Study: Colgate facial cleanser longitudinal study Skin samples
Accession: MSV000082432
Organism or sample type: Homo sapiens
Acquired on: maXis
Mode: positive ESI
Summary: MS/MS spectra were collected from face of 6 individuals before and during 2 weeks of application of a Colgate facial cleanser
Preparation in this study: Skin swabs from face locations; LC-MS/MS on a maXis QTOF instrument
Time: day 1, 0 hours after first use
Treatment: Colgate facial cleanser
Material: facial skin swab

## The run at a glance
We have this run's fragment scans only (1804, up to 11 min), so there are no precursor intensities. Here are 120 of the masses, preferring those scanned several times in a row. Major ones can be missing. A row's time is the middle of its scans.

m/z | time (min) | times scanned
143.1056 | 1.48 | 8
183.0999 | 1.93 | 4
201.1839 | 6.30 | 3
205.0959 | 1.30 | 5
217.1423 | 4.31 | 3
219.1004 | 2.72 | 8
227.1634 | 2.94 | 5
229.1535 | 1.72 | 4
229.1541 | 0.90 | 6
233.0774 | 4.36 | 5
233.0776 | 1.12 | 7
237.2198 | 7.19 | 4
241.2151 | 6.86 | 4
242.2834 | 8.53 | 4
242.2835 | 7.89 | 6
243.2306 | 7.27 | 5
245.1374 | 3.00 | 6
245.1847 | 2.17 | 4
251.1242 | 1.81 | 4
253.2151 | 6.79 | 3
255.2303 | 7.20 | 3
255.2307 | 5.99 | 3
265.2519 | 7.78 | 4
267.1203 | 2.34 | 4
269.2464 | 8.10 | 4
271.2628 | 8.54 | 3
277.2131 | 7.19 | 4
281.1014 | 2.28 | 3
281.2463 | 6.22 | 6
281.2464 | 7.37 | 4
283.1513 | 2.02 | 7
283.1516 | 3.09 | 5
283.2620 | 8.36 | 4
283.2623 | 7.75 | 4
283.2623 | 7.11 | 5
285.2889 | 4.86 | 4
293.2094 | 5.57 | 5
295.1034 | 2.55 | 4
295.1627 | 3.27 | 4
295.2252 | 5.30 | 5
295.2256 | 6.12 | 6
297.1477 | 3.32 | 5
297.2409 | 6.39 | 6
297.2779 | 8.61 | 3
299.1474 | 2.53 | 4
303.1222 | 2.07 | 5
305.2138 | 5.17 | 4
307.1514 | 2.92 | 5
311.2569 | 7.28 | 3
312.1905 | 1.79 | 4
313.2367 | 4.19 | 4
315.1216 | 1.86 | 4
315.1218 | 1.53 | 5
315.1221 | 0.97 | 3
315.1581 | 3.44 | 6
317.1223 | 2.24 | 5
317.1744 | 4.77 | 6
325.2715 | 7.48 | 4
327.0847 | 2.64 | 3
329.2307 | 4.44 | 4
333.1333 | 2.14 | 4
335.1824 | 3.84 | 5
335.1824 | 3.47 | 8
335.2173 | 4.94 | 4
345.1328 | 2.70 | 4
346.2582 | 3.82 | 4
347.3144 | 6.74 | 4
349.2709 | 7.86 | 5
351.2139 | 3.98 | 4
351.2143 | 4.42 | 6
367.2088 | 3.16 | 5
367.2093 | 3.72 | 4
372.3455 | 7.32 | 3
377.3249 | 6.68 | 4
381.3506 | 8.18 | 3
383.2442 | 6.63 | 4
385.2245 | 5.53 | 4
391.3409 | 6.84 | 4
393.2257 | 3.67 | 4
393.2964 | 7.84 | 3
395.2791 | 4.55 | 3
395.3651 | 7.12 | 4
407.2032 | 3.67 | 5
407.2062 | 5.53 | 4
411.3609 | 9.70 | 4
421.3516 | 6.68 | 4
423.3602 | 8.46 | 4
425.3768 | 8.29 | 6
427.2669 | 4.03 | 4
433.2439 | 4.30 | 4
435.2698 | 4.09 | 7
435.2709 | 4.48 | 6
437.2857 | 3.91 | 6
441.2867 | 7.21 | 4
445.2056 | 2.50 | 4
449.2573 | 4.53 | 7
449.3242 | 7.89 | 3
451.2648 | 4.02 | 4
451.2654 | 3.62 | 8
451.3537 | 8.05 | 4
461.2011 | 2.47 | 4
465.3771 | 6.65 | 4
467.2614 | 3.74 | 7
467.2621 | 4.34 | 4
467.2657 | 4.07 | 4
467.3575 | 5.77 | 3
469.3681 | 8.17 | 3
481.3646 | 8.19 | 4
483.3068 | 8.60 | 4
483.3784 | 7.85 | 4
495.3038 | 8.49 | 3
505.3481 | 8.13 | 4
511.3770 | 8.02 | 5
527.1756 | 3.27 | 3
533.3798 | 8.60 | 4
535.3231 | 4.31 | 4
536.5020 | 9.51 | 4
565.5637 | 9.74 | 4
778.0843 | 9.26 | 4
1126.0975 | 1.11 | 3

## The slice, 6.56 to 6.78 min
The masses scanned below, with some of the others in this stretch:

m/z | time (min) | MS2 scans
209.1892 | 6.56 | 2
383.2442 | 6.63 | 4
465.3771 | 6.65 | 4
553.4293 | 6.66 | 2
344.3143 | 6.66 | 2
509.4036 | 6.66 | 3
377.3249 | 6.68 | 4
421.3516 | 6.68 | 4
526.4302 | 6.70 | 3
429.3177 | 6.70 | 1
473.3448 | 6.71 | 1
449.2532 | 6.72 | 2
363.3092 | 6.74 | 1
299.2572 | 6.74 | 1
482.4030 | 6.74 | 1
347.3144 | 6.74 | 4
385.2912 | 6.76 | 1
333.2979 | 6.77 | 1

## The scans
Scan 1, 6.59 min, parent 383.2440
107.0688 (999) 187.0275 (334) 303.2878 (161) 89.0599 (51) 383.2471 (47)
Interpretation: Likely 2-(2-tetradecoxyethoxy)ethyl hydrogen sulfate, CCCCCCCCCCCCCCOCCOCCOS(=O)(=O)O or a close isomer (C18H38O6S, [M+H]+). Likely class: Organic sulfuric acids and derivatives.
Assigned peaks: 383.2471 precursor | 303.2878 C18H39O3+ loss of SO3 | 187.0275 C4H11O6S+ | 107.0688 C4H11O3+ | 89.0599 C4H9O2+

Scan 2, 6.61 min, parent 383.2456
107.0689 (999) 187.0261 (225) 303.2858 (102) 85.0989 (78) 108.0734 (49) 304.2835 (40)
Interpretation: Tentatively 2-(2-tetradecoxyethoxy)ethyl hydrogen sulfate, CCCCCCCCCCCCCCOCCOCCOS(=O)(=O)O or a related isomer (C18H38O6S, [M+H]+). Likely class: Organic sulfuric acids and derivatives. A better scan would help confirm this.
Assigned peaks: 187.0261 C4H11O6S+ | 107.0689 C4H11O3+

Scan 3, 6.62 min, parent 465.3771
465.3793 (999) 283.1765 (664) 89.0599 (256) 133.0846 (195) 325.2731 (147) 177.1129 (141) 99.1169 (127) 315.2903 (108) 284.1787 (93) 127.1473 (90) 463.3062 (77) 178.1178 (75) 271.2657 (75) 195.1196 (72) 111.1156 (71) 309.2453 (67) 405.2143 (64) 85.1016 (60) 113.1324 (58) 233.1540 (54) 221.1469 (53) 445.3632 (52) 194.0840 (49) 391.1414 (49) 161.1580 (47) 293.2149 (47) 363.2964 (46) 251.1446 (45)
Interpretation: Tentative composition C25H53O7+.
Ranked candidates for C25H52O7 [M+H]+: CCCCCCCCCCCCCOCCOCCOCCOCCOCCOCCO 37% | CCCCCCCCC(CCCC)OCCOCCOCCOCCOCCOCCO 8% | CCCCCCCC(CCCCC)OCCOCCOCCOCCOCCOCCO 7% | CC(C)CCCCCCCCCCOCCOCCOCCOCCOCCOCCO 6% | CCCCCCC(CCCCC)COCCOCCOCCOCCOCCOCCO 5% | other 37%
Assigned peaks: 465.3793 precursor | 315.2903 C19H39O3+ | 283.1765 C12H27O7+ | 233.1540 C15H21O2+ | 127.1473 C9H19+ | 113.1324 C8H17+ | 111.1156 C8H15+ | 99.1169 C7H15+ | 85.1016 C6H13+

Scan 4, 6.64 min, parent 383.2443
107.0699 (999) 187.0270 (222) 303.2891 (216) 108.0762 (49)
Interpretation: Likely 2-(2-tetradecoxyethoxy)ethyl hydrogen sulfate, CCCCCCCCCCCCCCOCCOCCOS(=O)(=O)O or a close isomer (C18H38O6S, [M+H]+).
Assigned peaks: 303.2891 C18H39O3+ loss of SO3 | 187.0270 C4H11O6S+ | 107.0699 C4H11O3+

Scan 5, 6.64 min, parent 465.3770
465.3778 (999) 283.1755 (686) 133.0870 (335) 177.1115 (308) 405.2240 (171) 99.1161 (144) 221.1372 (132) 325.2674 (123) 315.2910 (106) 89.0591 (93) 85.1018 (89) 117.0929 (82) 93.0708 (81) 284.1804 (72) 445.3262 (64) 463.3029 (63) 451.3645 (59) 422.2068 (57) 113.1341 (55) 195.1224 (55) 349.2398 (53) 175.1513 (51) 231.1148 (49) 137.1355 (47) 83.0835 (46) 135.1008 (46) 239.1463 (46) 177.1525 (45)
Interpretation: Tentative composition C25H53O7+.
Ranked candidates for C25H52O7 [M+H]+: CCCCCCCCCCCCCOCCOCCOCCOCCOCCOCCO 30% | CCCCCCCCC(CCCC)OCCOCCOCCOCCOCCOCCO 8% | CCCCCCCC(CCCCC)OCCOCCOCCOCCOCCOCCO 6% | CCCCCCCOCCOCCOCCOCCOCCOCCOCCCCCC 5% | CCCCCCC(CCCCC)COCCOCCOCCOCCOCCOCCO 4% | other 47%
Assigned peaks: 465.3778 precursor | 451.3645 C24H51O7+ loss of CH2 | 315.2910 C19H39O3+ | 283.1755 C12H27O7+ | 195.1224 C8H19O5+ | 135.1008 C6H15O3+ | 99.1161 C7H15+ | 93.0708 C7H9+ | 85.1018 C6H13+

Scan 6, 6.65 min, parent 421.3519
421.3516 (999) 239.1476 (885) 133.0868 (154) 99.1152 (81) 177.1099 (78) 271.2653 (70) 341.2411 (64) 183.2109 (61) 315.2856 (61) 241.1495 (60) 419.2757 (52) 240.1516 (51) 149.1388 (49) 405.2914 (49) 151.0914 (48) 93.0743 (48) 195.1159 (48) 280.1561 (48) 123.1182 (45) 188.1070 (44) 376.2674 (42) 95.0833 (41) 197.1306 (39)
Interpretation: C23H49O6+; most likely C23H48O6 as [M+H]+. No structure assigned. Likely class: Organooxygen compounds.
Ranked candidates for C23H48O6 [M+H]+: 2-[2-[2-[2-(2-tridecoxyethoxy)ethoxy]ethoxy]ethoxy]ethanol, CCCCCCCCCCCCCOCCOCCOCCOCCOCCO 8% | CCCCCCCCCC(CCC)OCCOCCOCCOCCOCCO 3% | other 89%
Assigned peaks: 421.3516 precursor | 239.1476 C10H23O6+ | 183.2109 C13H27+

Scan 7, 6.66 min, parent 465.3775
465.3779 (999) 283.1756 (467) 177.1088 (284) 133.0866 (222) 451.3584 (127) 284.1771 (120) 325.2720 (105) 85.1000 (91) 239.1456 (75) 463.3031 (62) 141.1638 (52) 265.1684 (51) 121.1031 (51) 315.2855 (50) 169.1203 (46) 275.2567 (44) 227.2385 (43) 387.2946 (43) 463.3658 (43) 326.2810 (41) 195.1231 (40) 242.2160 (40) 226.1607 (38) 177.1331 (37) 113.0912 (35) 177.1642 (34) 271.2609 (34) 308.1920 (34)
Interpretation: Tentative composition C25H53O7+.
Ranked candidates for C25H52O7 [M+H]+: CCCCCCCCC(CCCC)OCCOCCOCCOCCOCCOCCO 12% | CCCCCCCCCCCCCOCCOCCOCCOCCOCCOCCO 11% | CCCCCCCC(CCCCC)OCCOCCOCCOCCOCCOCCO 10% | CCCCCCCCOCCOCCOCCOCCOCCOCCOCCCCC 6% | CCCCCCCCCCCCCCOCCOCCOCCOCCOCC(O)CO 5% | other 56%
Assigned peaks: 465.3779 precursor | 451.3584 C24H51O7+ loss of CH2 | 283.1756 C12H27O7+ | 275.2567 C16H35O3+ | 271.2609 C17H35O2+ | 195.1231 C8H19O5+ | 177.1642 C13H21+ | 141.1638 C10H21+ | 85.1000 C6H13+

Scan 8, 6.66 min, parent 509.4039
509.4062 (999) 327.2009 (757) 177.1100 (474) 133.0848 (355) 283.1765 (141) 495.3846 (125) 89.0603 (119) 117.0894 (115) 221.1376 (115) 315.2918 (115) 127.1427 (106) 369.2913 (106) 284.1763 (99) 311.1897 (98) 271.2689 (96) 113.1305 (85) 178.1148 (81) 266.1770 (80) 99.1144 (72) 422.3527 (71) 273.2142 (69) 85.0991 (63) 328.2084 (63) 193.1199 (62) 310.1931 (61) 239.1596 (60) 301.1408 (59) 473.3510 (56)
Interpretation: Tentative composition C27H57O8+.
Ranked candidates for C27H56O8 [M+H]+: CCCCCCCCCCCCCOCCOCCOCCOCCOCCOCCOCCO 5% | CCCCCCCCC(CCCC)OCCOCCOCCOCCOCCOCCOCCO 4% | CCCCCCCC(CCCCC)OCCOCCOCCOCCOCCOCCOCCO 3% | CC(C)CCCCCCCCCCOCCOCCOCCOCCOCCOCCOCCO 3% | CCCCCCCOCCOCCOCCOCCOCCOCCOCCOCCCCCC 3% | other 82%
Assigned peaks: 509.4062 precursor | 495.3846 C26H55O8+ loss of CH2 | 327.2009 C14H31O8+ | 283.1765 C12H27O7+

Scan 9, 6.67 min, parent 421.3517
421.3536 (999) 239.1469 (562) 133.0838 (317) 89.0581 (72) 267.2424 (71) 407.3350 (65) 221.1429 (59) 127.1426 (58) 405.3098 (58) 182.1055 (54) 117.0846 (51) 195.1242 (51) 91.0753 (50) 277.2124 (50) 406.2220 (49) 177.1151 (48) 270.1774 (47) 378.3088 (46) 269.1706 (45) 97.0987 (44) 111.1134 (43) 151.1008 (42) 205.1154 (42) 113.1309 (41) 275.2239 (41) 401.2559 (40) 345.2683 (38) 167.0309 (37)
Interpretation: Tentative composition C23H49O6+.

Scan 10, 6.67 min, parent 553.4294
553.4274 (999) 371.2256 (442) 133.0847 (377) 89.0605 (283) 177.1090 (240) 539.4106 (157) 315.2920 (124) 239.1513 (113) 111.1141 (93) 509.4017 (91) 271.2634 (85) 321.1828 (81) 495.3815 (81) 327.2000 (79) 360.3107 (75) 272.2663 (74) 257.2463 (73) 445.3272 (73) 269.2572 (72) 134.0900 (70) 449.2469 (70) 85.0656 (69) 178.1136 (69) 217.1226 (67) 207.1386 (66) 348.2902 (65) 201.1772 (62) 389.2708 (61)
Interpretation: Tentative composition C29H61O9+.
Assigned peaks: 553.4274 precursor | 539.4106 C28H59O9+ loss of CH2 | 509.4017 C27H57O8+ loss of C2H4O | 371.2256 C16H35O9+ | 327.2000 C14H31O8+ | 271.2634 C17H35O2+ | 257.2463 C16H33O2+ | 217.1226 C14H17O2+ | 207.1386 C13H19O2+ | 133.0847 C6H13O3+ | 89.0605 C4H9O2+ | 85.0656 C5H9O+

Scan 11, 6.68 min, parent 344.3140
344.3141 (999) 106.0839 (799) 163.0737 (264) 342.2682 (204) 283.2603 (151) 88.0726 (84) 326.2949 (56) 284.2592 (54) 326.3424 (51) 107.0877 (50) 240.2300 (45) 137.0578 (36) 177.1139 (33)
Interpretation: The ion is C20H42NO3+. A better scan would help confirm this. Much of the strong signal is not assigned to this ion.

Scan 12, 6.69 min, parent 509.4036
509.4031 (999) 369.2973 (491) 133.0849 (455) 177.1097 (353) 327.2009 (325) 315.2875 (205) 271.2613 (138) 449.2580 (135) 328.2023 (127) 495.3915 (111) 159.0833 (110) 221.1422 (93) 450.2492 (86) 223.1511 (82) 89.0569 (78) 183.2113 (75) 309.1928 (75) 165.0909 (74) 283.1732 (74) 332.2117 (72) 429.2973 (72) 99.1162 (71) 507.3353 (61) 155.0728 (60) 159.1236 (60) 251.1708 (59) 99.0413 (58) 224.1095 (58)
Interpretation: Tentative composition C27H57O8+.

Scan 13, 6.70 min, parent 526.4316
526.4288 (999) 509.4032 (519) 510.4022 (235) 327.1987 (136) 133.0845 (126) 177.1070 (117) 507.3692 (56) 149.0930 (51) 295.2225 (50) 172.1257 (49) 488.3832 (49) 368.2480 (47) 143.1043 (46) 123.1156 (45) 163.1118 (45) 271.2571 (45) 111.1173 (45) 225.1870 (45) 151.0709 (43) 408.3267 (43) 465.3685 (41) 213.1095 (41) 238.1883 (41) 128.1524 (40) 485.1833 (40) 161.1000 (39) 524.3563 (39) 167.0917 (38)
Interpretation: Tentative composition C27H60NO8+. This ion alone may not settle the call.
Assigned peaks: 526.4288 precursor | 510.4022 C26H56NO8+ loss of CH4 | 509.4032 C27H57O8+ loss of NH3 | 327.1987 C14H31O8+ | 167.0917 C6H15O5+ | 163.1118 C11H15O+ | 123.1156 C9H15+ | 111.1173 C8H15+

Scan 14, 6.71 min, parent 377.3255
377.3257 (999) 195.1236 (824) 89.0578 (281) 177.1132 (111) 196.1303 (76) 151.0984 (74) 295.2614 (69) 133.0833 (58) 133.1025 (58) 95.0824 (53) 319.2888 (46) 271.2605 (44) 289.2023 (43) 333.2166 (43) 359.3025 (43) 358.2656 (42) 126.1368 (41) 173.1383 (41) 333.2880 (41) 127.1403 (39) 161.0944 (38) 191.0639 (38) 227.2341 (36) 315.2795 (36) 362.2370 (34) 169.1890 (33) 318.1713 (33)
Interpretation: Tentative composition C21H45O5+. Likely class: Organooxygen compounds.
Ranked candidates for C21H44O5 [M+H]+: 2-[2-[2-(2-tridecoxyethoxy)ethoxy]ethoxy]ethanol, CCCCCCCCCCCCCOCCOCCOCCOCCO 38% | other 62%
Assigned peaks: 377.3257 precursor | 295.2614 C19H35O2+ | 271.2605 C17H35O2+ | 195.1236 C8H19O5+

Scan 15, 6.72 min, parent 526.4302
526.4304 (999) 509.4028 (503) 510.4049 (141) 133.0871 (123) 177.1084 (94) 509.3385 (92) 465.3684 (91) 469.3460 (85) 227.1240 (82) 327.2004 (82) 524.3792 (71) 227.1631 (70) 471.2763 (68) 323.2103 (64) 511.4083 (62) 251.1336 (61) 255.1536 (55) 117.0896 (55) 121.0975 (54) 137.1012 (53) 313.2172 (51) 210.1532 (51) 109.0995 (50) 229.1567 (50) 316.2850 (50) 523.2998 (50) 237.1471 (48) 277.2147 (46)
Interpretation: Tentative composition C27H60NO8+. This ion alone may not settle the call.

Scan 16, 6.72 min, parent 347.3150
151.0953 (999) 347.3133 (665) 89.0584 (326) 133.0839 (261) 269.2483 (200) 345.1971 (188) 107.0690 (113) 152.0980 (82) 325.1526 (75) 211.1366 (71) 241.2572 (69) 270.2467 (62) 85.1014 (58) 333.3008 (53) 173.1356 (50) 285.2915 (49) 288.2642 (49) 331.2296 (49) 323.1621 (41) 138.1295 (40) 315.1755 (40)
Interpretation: C20H43O4+; most likely C20H42O4 as [M+H]+. No structure assigned. A better scan would help confirm this.
Ranked candidates for C20H42O4 [M+H]+: 2-[2-(2-tetradecoxyethoxy)ethoxy]ethanol, CCCCCCCCCCCCCCOCCOCCOCCO 35% | other 65%
Assigned peaks: 347.3133 precursor | 333.3008 C19H41O4+ loss of CH2 | 269.2483 C17H33O2+ | 151.0953 C6H15O4+ | 107.0690 C4H11O3+ | 85.1014 C6H13+

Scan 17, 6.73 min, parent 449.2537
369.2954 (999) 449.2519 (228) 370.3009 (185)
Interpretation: Likely 2-[2-(2-tetradecoxyethoxy)ethoxy]ethyl hydrogen sulfate, CCCCCCCCCCCCCCOCCOCCOCCOS(=O)(=O)O or a close isomer (C20H42O7S, [M+Na]+). Likely class: Organic sulfuric acids and derivatives.
Assigned peaks: 449.2519 precursor | 369.2954 C20H42NaO4+ loss of SO3

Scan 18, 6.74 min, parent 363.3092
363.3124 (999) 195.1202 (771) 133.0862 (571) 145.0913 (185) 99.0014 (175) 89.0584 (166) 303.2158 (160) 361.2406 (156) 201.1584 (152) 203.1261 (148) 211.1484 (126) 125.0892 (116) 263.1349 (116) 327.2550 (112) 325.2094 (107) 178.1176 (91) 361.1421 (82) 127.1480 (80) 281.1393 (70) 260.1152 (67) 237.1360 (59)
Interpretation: Tentative composition C20H43O5+. Much of the strong signal is not assigned to this ion.

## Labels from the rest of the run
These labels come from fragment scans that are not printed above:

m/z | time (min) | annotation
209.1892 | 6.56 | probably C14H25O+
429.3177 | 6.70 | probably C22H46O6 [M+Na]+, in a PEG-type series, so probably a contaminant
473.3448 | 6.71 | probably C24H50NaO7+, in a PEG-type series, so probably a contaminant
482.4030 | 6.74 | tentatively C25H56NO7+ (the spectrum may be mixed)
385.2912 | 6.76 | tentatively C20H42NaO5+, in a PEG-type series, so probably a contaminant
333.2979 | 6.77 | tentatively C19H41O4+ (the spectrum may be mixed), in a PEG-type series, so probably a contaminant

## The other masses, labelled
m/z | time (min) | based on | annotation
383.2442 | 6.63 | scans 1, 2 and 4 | likely 2-(2-tetradecoxyethoxy)ethyl hydrogen sulfate or an isomer, C18H38O6S [M+H]+, usually a lab contaminant
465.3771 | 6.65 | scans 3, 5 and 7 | tentatively C25H53O7+, in a PEG-type series, so probably a contaminant
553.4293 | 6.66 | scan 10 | tentatively C29H61O9+, in a PEG-type series, so probably a contaminant
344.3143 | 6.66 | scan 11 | probably C20H42NO3+ (the spectrum may be mixed)
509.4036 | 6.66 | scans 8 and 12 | tentatively C27H57O8+, in a PEG-type series, so probably a contaminant
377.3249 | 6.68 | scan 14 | tentatively C21H45O5+, in a PEG-type series, so probably a contaminant
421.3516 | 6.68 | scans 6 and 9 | probably C23H48O6 [M+H]+, in a PEG-type series, so probably a contaminant
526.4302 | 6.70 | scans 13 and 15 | tentatively C27H60NO8+
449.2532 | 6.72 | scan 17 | likely 2-[2-(2-tetradecoxyethoxy)ethoxy]ethyl hydrogen sulfate or an isomer, C20H42O7S [M+Na]+, usually a lab contaminant
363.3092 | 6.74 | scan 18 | tentatively C20H43O5+ (the spectrum may be mixed)
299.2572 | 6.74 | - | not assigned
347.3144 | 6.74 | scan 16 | probably C20H42O4 [M+H]+